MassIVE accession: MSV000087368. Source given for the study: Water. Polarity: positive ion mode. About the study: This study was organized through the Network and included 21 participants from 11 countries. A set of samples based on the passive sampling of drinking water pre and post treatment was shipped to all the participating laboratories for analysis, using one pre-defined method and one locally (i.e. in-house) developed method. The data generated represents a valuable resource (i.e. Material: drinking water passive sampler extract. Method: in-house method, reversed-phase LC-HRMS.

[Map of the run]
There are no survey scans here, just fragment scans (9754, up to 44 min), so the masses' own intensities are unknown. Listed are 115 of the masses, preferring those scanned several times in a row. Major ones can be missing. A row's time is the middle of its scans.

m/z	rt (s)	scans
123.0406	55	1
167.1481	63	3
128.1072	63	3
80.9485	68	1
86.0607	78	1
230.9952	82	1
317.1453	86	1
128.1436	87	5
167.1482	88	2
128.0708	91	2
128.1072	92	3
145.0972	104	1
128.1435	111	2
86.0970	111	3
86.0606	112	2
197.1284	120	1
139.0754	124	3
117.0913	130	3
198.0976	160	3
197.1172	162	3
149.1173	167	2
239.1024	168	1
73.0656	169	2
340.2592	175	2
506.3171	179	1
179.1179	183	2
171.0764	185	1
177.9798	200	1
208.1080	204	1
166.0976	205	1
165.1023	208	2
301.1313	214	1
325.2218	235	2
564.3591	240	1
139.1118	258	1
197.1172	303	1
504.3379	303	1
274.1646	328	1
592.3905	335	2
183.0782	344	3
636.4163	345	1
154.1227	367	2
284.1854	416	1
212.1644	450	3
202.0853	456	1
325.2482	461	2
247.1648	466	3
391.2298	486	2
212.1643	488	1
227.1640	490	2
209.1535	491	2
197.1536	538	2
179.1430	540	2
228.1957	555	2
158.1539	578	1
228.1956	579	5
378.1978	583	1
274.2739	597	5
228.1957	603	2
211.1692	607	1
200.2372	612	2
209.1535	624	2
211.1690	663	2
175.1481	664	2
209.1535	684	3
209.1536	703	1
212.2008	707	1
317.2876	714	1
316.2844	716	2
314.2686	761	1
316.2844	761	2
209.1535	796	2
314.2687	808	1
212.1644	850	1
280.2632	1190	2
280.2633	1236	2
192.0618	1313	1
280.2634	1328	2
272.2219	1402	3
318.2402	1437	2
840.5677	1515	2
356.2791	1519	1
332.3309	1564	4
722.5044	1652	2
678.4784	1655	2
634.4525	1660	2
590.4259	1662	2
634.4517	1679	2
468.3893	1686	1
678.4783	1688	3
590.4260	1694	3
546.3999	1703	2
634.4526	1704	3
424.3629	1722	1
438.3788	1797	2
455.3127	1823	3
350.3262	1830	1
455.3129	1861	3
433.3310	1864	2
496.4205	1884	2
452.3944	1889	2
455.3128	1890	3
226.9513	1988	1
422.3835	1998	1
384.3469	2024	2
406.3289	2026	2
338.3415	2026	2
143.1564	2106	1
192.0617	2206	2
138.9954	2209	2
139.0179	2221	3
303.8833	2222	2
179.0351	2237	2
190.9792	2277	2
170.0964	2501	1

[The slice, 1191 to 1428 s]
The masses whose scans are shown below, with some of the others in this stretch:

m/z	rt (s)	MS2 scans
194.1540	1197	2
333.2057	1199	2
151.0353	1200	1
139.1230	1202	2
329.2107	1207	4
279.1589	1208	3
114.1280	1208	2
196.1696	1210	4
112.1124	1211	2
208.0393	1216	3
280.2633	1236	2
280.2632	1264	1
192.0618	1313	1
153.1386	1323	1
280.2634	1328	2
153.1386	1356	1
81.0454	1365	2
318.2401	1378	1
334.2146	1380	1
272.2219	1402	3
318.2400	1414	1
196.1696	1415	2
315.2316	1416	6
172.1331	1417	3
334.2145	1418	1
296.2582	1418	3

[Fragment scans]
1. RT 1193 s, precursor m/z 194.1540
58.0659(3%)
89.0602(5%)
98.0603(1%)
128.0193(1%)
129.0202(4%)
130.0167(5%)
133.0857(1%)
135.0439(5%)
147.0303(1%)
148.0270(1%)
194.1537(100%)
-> Ion formula probably C12H20NO+. This spectrum alone may not be enough to confirm it.

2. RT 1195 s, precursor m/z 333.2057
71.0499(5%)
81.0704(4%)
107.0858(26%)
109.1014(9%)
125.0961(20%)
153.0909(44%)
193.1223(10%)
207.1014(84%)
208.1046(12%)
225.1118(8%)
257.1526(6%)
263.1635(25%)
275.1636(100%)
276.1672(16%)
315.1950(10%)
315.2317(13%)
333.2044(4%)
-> [M+H]+ of C20H28O4; a weak lead is Cannabichromanon, CCCCCc1cc(O)c2c(c1)OC(C)(C)C(CCC(C)=O)C2=O or something close to it. Estimated probability 0.52. Class: Benzopyrans.
Ranked candidates for C20H28O4 [M+H]+: Cannabichromanon, CCCCCc1cc(O)c2c(c1)OC(C)(C)C(CCC(C)=O)C2=O (47%) | something else (53%)
Fragment ions: m/z 333.2044 precursor | m/z 315.1950 C20H27O3+ (loss of H2O) | m/z 275.1636 C17H23O3+ (loss of C3H6O) | m/z 263.1635 C16H23O3+ (loss of C4H6O) | m/z 257.1526 C17H21O2+ (loss of C3H8O2) | m/z 225.1118 C12H17O4+ (loss of C8H12) | m/z 207.1014 C12H15O3+ (loss of C8H14O) | m/z 193.1223 C12H17O2+ (loss of C8H12O2) | m/z 153.0909 C9H13O2+ (loss of C11H16O2) | m/z 125.0961 C8H13O+ | m/z 109.1014 C8H13+ | m/z 107.0858 C8H11+ | m/z 81.0704 C6H9+ | m/z 71.0499 C4H7O+

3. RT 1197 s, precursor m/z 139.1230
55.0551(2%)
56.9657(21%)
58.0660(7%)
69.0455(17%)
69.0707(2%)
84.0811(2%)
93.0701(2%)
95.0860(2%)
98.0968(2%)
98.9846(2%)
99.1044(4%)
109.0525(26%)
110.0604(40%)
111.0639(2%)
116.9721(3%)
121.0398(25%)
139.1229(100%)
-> Ion formula probably C8H15N2+. This spectrum alone may not be enough to confirm it.

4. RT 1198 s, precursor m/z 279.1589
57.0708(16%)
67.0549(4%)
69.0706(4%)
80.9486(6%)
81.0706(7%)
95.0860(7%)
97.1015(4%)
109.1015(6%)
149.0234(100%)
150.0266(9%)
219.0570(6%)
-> Ion C16H23O4+, likely [M+H]+ of C16H22O4; structure open. Estimated probability 0.97. Class: Benzene and substituted derivatives.
Fragment ions: m/z 149.0234 C8H5O3+ (loss of C8H18O) | m/z 109.1015 C8H13+ (loss of C8H10O4) | m/z 97.1015 C7H13+ (loss of C9H10O4) | m/z 95.0860 C7H11+ (loss of C9H12O4) | m/z 81.0706 C6H9+ (loss of C10H14O4) | m/z 69.0706 C5H9+ | m/z 67.0549 C5H7+ | m/z 57.0708 C4H9+

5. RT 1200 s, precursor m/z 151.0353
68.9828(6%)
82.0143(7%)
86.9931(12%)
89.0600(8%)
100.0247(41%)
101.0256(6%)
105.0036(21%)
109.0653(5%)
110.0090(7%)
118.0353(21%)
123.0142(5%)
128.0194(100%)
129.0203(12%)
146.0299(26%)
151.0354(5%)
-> Reads as magnesium adduct ion (MgC5H7N2O2+). Estimated probability 0.79.

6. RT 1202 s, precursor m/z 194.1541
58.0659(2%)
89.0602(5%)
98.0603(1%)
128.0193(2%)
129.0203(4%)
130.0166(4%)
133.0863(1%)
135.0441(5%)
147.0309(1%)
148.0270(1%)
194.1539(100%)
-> Ion formula probably C12H20NO+. This spectrum alone may not be enough to confirm it.

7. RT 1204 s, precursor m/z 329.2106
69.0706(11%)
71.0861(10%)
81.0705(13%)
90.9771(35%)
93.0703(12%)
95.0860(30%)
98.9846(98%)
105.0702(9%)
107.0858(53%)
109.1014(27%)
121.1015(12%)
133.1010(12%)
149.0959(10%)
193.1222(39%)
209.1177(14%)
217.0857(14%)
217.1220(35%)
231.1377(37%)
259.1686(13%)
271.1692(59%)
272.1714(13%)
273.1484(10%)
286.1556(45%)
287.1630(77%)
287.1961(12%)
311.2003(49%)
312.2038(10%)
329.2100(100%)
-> Ion C21H29O3+, likely [M+H]+ of C21H28O3; structure open. Estimated probability 0.83. Class: Benzopyrans.
Ranked candidates for C21H28O3 [M+H]+: CCCCCc1cc(O)c2c(c1)OC(C)(C)C1=C2C(=O)C(C)CC1 (8%) | CCCCCc1cc(O)c2c(c1)OC(C)(C)C1=C2CC(C)CC1=O (8%) | something else (84%)
Fragment ions: m/z 329.2100 precursor | m/z 311.2003 C21H27O2+ (loss of H2O) | m/z 286.1556 C18H22O3+• | m/z 273.1484 C17H21O3+ (loss of C4H8) | m/z 271.1692 C18H23O2+ (loss of C3H6O) | m/z 259.1686 C17H23O2+ (loss of C4H6O) | m/z 231.1377 C15H19O2+ (loss of C6H10O) | m/z 217.1220 C14H17O2+ (loss of C7H12O) | m/z 217.0857 C13H13O3+ (loss of C8H16) | m/z 209.1177 C12H17O3+ (loss of C9H12) | m/z 193.1222 C12H17O2+ (loss of C9H12O) | m/z 149.0959 C10H13O+ (loss of C11H16O2) | m/z 133.1010 C10H13+ (loss of C11H16O3) | m/z 121.1015 C9H13+ | m/z 109.1014 C8H13+ | m/z 107.0858 C8H11+ | m/z 105.0702 C8H9+ | m/z 95.0860 C7H11+ | m/z 93.0703 C7H9+ | m/z 81.0705 C6H9+ | m/z 71.0861 C5H11+ | m/z 69.0706 C5H9+

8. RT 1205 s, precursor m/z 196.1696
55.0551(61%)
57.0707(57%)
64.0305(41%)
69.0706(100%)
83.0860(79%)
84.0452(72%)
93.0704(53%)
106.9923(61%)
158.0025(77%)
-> Ion formula probably C12H22NO+. Estimated probability 0.89.
Fragment ions: m/z 93.0704 C7H9+ (loss of C5H13NO) | m/z 84.0452 C4H6NO+ (loss of C8H16) | m/z 83.0860 C6H11+ (loss of C6H11NO) | m/z 69.0706 C5H9+ (loss of C7H13NO) | m/z 64.0305 C5H4+• | m/z 57.0707 C4H9+ (loss of C8H13NO) | m/z 55.0551 C4H7+ (loss of C8H15NO)

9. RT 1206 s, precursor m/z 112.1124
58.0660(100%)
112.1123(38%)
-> Ion formula probably C7H14N+. This spectrum alone may not be enough to confirm it. Estimated probability 0.67.
Ranked candidates for C7H14N [M]+: 1,1-dimethyl-3,6-dihydro-2H-pyridin-1-ium, C[N+]1(C)CC=CCC1 (26%) | something else (74%)
Fragment ions: m/z 112.1123 precursor | m/z 58.0660 C3H8N+ (loss of C4H6)

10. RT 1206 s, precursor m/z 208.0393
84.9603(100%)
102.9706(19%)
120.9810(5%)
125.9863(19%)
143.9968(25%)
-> Reads as calcium adduct ion (CaC7H10N3O2+). Estimated probability 0.80.

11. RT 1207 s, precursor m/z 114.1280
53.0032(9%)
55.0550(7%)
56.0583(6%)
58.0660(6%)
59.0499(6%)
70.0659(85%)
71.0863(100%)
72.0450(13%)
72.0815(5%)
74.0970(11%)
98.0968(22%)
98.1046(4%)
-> Ion formula probably C7H16N+. Estimated probability 0.67.
Fragment ions: m/z 98.0968 C6H12N+ (loss of CH4) | m/z 74.0970 C4H12N+ (loss of C3H4) | m/z 72.0815 C4H10N+ (loss of C3H6) | m/z 71.0863 C5H11+ (loss of C2H5N) | m/z 70.0659 C4H8N+ (loss of C3H8) | m/z 58.0660 C3H8N+ (loss of C4H8) | m/z 55.0550 C4H7+ (loss of C3H9N)

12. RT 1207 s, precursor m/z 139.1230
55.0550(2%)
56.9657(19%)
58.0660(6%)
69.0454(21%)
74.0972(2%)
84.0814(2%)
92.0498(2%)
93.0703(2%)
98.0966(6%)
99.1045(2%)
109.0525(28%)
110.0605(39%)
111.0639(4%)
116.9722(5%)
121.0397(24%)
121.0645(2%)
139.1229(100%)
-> Ion formula probably C8H15N2+. This spectrum alone may not be enough to confirm it.

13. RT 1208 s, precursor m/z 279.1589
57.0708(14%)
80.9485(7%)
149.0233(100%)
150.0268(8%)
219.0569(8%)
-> Ion C16H23O4+, likely [M+H]+ of C16H22O4; structure open. Estimated probability 0.98. Class: Benzene and substituted derivatives.
Fragment ions: m/z 149.0233 C8H5O3+ (loss of C8H18O) | m/z 57.0708 C4H9+

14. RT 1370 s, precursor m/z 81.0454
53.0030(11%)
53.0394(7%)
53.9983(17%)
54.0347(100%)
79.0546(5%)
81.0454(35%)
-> Losses from the precursor: HCN to 54.0347.

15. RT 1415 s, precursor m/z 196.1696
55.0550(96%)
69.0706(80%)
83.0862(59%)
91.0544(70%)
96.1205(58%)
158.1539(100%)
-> Composition C12H22NO+; not identified further. Estimated probability 0.99.
Fragment ions: m/z 158.1539 C9H20NO+ (loss of C3H2) | m/z 91.0544 C7H7+ | m/z 83.0862 C6H11+ (loss of C6H11NO) | m/z 69.0706 C5H9+ (loss of C7H13NO) | m/z 55.0550 C4H7+ (loss of C8H15NO)

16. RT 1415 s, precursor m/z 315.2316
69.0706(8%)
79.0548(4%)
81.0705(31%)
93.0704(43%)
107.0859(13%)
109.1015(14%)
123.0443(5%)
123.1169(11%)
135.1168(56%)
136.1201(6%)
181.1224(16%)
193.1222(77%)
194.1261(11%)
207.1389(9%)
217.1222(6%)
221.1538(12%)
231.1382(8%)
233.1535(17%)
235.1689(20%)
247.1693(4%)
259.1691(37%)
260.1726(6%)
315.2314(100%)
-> Ion C21H31O2+, likely [M+H]+ of C21H30O2; structure open. Estimated probability 0.95.
Ranked candidates for C21H30O2 [M+H]+: delta9-Tetrahydrocannabinol, CCCCCc1cc(O)c2c(c1)OC(C)(C)C1CCC(C)=CC21 (21%) | Cannabidiol, C=C(C)C1CCC(C)=CC1c1c(O)cc(CCCCC)cc1O (19%) | Isotetrahydrocannabinol, C=C(C)C1CCC2(C)CC1c1c(O)cc(CCCCC)cc1O2 (4%) | C=C(C)C1CCC=C(C)C1c1c(O)cc(CCCCC)cc1O (4%) | CC=CC1CCC(C)=CC1c1c(O)cc(CCCCC)cc1O (4%) | something else (48%)
Fragment ions: m/z 315.2314 precursor | m/z 259.1691 C17H23O2+ (loss of C4H8) | m/z 247.1693 C16H23O2+ (loss of C5H8) | m/z 235.1689 C15H23O2+ (loss of C6H8) | m/z 233.1535 C15H21O2+ (loss of C6H10) | m/z 231.1382 C15H19O2+ (loss of C6H12) | m/z 221.1538 C14H21O2+ (loss of C7H10) | m/z 217.1222 C14H17O2+ (loss of C7H14) | m/z 207.1389 C13H19O2+ (loss of C8H12) | m/z 193.1222 C12H17O2+ (loss of C9H14) | m/z 181.1224 C11H17O2+ (loss of C10H14) | m/z 135.1168 C10H15+ (loss of C11H16O2) | m/z 123.1169 C9H15+ (loss of C12H16O2) | m/z 123.0443 C7H7O2+ (loss of C14H24) | m/z 109.1015 C8H13+ | m/z 107.0859 C8H11+ | m/z 93.0704 C7H9+ | m/z 81.0705 C6H9+ | m/z 79.0548 C6H7+ | m/z 69.0706 C5H9+

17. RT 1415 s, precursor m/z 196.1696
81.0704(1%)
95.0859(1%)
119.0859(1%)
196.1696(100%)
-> Composition C12H22NO+; not identified further. Estimated probability 0.99.
Fragment ions: m/z 196.1696 precursor | m/z 119.0859 C9H11+ | m/z 95.0859 C7H11+ (loss of C5H11NO) | m/z 81.0704 C6H9+ (loss of C6H13NO)

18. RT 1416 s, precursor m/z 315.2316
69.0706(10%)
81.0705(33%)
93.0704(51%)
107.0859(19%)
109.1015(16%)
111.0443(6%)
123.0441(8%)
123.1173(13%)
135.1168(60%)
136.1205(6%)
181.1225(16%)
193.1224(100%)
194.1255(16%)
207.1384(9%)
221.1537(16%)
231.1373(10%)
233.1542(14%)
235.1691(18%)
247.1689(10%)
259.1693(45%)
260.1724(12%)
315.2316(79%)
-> Ion C21H31O2+, likely [M+H]+ of C21H30O2; structure open. Estimated probability 0.95.
Ranked candidates for C21H30O2 [M+H]+: delta9-Tetrahydrocannabinol, CCCCCc1cc(O)c2c(c1)OC(C)(C)C1CCC(C)=CC21 (21%) | Cannabidiol, C=C(C)C1CCC(C)=CC1c1c(O)cc(CCCCC)cc1O (19%) | Isotetrahydrocannabinol, C=C(C)C1CCC2(C)CC1c1c(O)cc(CCCCC)cc1O2 (4%) | C=C(C)C1CCC=C(C)C1c1c(O)cc(CCCCC)cc1O (4%) | CC=CC1CCC(C)=CC1c1c(O)cc(CCCCC)cc1O (4%) | something else (48%)
Fragment ions: m/z 315.2316 precursor | m/z 259.1693 C17H23O2+ (loss of C4H8) | m/z 247.1689 C16H23O2+ (loss of C5H8) | m/z 235.1691 C15H23O2+ (loss of C6H8) | m/z 233.1542 C15H21O2+ (loss of C6H10) | m/z 231.1373 C15H19O2+ (loss of C6H12) | m/z 221.1537 C14H21O2+ (loss of C7H10) | m/z 207.1384 C13H19O2+ (loss of C8H12) | m/z 193.1224 C12H17O2+ (loss of C9H14) | m/z 181.1225 C11H17O2+ (loss of C10H14) | m/z 135.1168 C10H15+ (loss of C11H16O2) | m/z 123.1173 C9H15+ (loss of C12H16O2) | m/z 123.0441 C7H7O2+ (loss of C14H24) | m/z 111.0443 C6H7O2+ | m/z 109.1015 C8H13+ | m/z 107.0859 C8H11+ | m/z 93.0704 C7H9+ | m/z 81.0705 C6H9+ | m/z 69.0706 C5H9+

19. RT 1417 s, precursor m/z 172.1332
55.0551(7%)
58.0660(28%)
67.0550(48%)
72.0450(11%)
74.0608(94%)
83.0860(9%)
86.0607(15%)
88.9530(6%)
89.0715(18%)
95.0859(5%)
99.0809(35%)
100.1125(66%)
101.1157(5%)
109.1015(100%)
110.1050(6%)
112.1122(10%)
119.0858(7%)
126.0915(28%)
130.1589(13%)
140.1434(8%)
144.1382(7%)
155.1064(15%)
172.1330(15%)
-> Composition C9H18NO2+; not identified further. Estimated probability 1.00.
Fragment ions: m/z 172.1330 precursor | m/z 155.1064 C9H15O2+ (loss of NH3) | m/z 119.0858 C9H11+ (loss of 2 H2O + NH3) | m/z 109.1015 C8H13+ (loss of CH5NO2) | m/z 99.0809 C6H11O+ (loss of C3H7NO) | m/z 95.0859 C7H11+ (loss of C2H7NO2) | m/z 83.0860 C6H11+ (loss of C3H7NO2) | m/z 67.0550 C5H7+ (loss of C4H11NO2) | m/z 55.0551 C4H7+ (loss of C5H11NO2)

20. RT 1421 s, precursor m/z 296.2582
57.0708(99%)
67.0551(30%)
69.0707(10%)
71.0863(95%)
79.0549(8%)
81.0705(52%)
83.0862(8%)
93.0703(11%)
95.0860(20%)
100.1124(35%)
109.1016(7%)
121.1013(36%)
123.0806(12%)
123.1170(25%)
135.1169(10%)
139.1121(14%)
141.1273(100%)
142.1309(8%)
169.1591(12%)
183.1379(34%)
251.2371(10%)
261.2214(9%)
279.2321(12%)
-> Composition C18H34NO2+; not identified further. Estimated probability 1.00.
Fragment ions: m/z 279.2321 C18H31O2+ (loss of NH3) | m/z 261.2214 C18H29O+ (loss of H2O + NH3) | m/z 251.2371 C17H31O+ (loss of CH3NO) | m/z 183.1379 C11H19O2+ (loss of C7H15N) | m/z 169.1591 C11H21O+ (loss of C7H13NO) | m/z 141.1273 C9H17O+ (loss of C9H17NO) | m/z 139.1121 C9H15O+ (loss of C9H19NO) | m/z 135.1169 C10H15+ (loss of C8H19NO2) | m/z 123.1170 C9H15+ (loss of C9H19NO2) | m/z 123.0806 C8H11O+ (loss of C10H23NO) | m/z 121.1013 C9H13+ (loss of C9H21NO2) | m/z 109.1016 C8H13+ (loss of C10H21NO2) | m/z 95.0860 C7H11+ | m/z 93.0703 C7H9+ | m/z 83.0862 C6H11+ | m/z 81.0705 C6H9+ | m/z 79.0549 C6H7+ | m/z 71.0863 C5H11+ | m/z 69.0707 C5H9+ | m/z 67.0551 C5H7+ | m/z 57.0708 C4H9+

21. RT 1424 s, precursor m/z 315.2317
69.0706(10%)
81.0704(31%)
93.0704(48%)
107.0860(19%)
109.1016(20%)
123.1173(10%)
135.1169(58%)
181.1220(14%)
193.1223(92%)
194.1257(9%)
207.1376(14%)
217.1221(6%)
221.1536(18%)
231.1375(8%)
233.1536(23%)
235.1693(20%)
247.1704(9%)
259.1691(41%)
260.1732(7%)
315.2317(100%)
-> Ion C21H31O2+, likely [M+H]+ of C21H30O2; structure open. Estimated probability 0.95.
Ranked candidates for C21H30O2 [M+H]+: delta9-Tetrahydrocannabinol, CCCCCc1cc(O)c2c(c1)OC(C)(C)C1CCC(C)=CC21 (21%) | Cannabidiol, C=C(C)C1CCC(C)=CC1c1c(O)cc(CCCCC)cc1O (19%) | Isotetrahydrocannabinol, C=C(C)C1CCC2(C)CC1c1c(O)cc(CCCCC)cc1O2 (4%) | C=C(C)C1CCC=C(C)C1c1c(O)cc(CCCCC)cc1O (4%) | CC=CC1CCC(C)=CC1c1c(O)cc(CCCCC)cc1O (4%) | something else (48%)
Fragment ions: m/z 315.2317 precursor | m/z 259.1691 C17H23O2+ (loss of C4H8) | m/z 235.1693 C15H23O2+ (loss of C6H8) | m/z 233.1536 C15H21O2+ (loss of C6H10) | m/z 231.1375 C15H19O2+ (loss of C6H12) | m/z 221.1536 C14H21O2+ (loss of C7H10) | m/z 217.1221 C14H17O2+ (loss of C7H14) | m/z 207.1376 C13H19O2+ (loss of C8H12) | m/z 193.1223 C12H17O2+ (loss of C9H14) | m/z 181.1220 C11H17O2+ (loss of C10H14) | m/z 135.1169 C10H15+ (loss of C11H16O2) | m/z 123.1173 C9H15+ (loss of C12H16O2) | m/z 109.1016 C8H13+ | m/z 107.0860 C8H11+ | m/z 93.0704 C7H9+ | m/z 81.0704 C6H9+ | m/z 69.0706 C5H9+

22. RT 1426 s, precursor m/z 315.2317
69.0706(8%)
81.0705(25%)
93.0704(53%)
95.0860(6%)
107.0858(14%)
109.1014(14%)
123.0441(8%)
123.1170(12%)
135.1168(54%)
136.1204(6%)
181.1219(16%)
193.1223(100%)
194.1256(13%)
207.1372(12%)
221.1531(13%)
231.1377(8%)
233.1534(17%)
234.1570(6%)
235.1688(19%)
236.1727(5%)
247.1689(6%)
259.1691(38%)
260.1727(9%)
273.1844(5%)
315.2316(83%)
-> Ion C21H31O2+, likely [M+H]+ of C21H30O2; structure open. Estimated probability 0.95.
Ranked candidates for C21H30O2 [M+H]+: delta9-Tetrahydrocannabinol, CCCCCc1cc(O)c2c(c1)OC(C)(C)C1CCC(C)=CC21 (21%) | Cannabidiol, C=C(C)C1CCC(C)=CC1c1c(O)cc(CCCCC)cc1O (19%) | Isotetrahydrocannabinol, C=C(C)C1CCC2(C)CC1c1c(O)cc(CCCCC)cc1O2 (4%) | C=C(C)C1CCC=C(C)C1c1c(O)cc(CCCCC)cc1O (4%) | CC=CC1CCC(C)=CC1c1c(O)cc(CCCCC)cc1O (4%) | something else (48%)
Fragment ions: m/z 315.2316 precursor | m/z 273.1844 C18H25O2+ (loss of C3H6) | m/z 259.1691 C17H23O2+ (loss of C4H8) | m/z 247.1689 C16H23O2+ (loss of C5H8) | m/z 235.1688 C15H23O2+ (loss of C6H8) | m/z 233.1534 C15H21O2+ (loss of C6H10) | m/z 231.1377 C15H19O2+ (loss of C6H12) | m/z 221.1531 C14H21O2+ (loss of C7H10) | m/z 207.1372 C13H19O2+ (loss of C8H12) | m/z 193.1223 C12H17O2+ (loss of C9H14) | m/z 181.1219 C11H17O2+ (loss of C10H14) | m/z 135.1168 C10H15+ (loss of C11H16O2) | m/z 123.1170 C9H15+ (loss of C12H16O2) | m/z 123.0441 C7H7O2+ (loss of C14H24) | m/z 109.1014 C8H13+ | m/z 107.0858 C8H11+ | m/z 95.0860 C7H11+ | m/z 93.0704 C7H9+ | m/z 81.0705 C6H9+ | m/z 69.0706 C5H9+

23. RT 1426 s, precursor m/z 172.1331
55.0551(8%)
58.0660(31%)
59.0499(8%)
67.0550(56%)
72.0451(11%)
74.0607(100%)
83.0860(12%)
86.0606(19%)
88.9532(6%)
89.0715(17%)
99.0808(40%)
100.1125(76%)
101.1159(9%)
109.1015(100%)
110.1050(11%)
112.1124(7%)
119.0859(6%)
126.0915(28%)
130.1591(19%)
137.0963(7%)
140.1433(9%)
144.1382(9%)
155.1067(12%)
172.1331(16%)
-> Composition C9H18NO2+; not identified further. Estimated probability 1.00.
Fragment ions: m/z 172.1331 precursor | m/z 155.1067 C9H15O2+ (loss of NH3) | m/z 137.0963 C9H13O+ (loss of H2O + NH3) | m/z 119.0859 C9H11+ (loss of 2 H2O + NH3) | m/z 109.1015 C8H13+ (loss of CH5NO2) | m/z 99.0808 C6H11O+ (loss of C3H7NO) | m/z 83.0860 C6H11+ (loss of C3H7NO2) | m/z 67.0550 C5H7+ (loss of C4H11NO2) | m/z 59.0499 C3H7O+ (loss of C6H11NO) | m/z 55.0551 C4H7+ (loss of C5H11NO2)

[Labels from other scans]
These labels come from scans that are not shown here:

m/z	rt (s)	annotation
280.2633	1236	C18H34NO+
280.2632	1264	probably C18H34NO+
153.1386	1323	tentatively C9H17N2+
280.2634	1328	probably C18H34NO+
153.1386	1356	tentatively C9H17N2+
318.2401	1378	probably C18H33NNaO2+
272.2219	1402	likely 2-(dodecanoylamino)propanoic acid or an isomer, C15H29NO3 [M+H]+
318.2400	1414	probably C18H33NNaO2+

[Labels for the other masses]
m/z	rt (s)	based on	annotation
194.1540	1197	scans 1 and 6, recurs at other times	tentatively C12H20NO+ (perhaps background, or a peak's tail)
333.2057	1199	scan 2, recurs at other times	tentatively Cannabichromanon or an isomer, C20H28O4 [M+H]+ (perhaps background, or a peak's tail)
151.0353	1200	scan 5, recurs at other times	probably a magnesium adduct ion (perhaps background, or a peak's tail)
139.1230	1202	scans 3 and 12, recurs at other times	tentatively C8H15N2+ (perhaps background, or a peak's tail)
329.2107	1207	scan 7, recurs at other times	probably C21H28O3 [M+H]+ (perhaps background, or a peak's tail)
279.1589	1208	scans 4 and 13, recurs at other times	probably C16H22O4 [M+H]+ (perhaps background, or a peak's tail)
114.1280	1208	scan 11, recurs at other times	tentatively C7H16N+ (perhaps background, or a peak's tail)
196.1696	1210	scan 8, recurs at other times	tentatively C12H22NO+ (perhaps background, or a peak's tail)
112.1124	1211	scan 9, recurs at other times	tentatively C7H14N+ (perhaps background, or a peak's tail)
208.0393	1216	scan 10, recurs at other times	probably a calcium adduct ion (perhaps background, or a peak's tail)
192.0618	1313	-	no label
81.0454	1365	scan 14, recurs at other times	no label (perhaps background, or a peak's tail)
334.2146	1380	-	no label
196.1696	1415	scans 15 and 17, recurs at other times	C12H22NO+ (perhaps background, or a peak's tail)
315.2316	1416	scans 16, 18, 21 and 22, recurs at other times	probably C21H30O2 [M+H]+ (perhaps background, or a peak's tail)
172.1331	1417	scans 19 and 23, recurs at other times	C9H18NO2+ (perhaps background, or a peak's tail)
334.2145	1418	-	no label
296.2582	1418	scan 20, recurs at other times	C18H34NO2+ (perhaps background, or a peak's tail)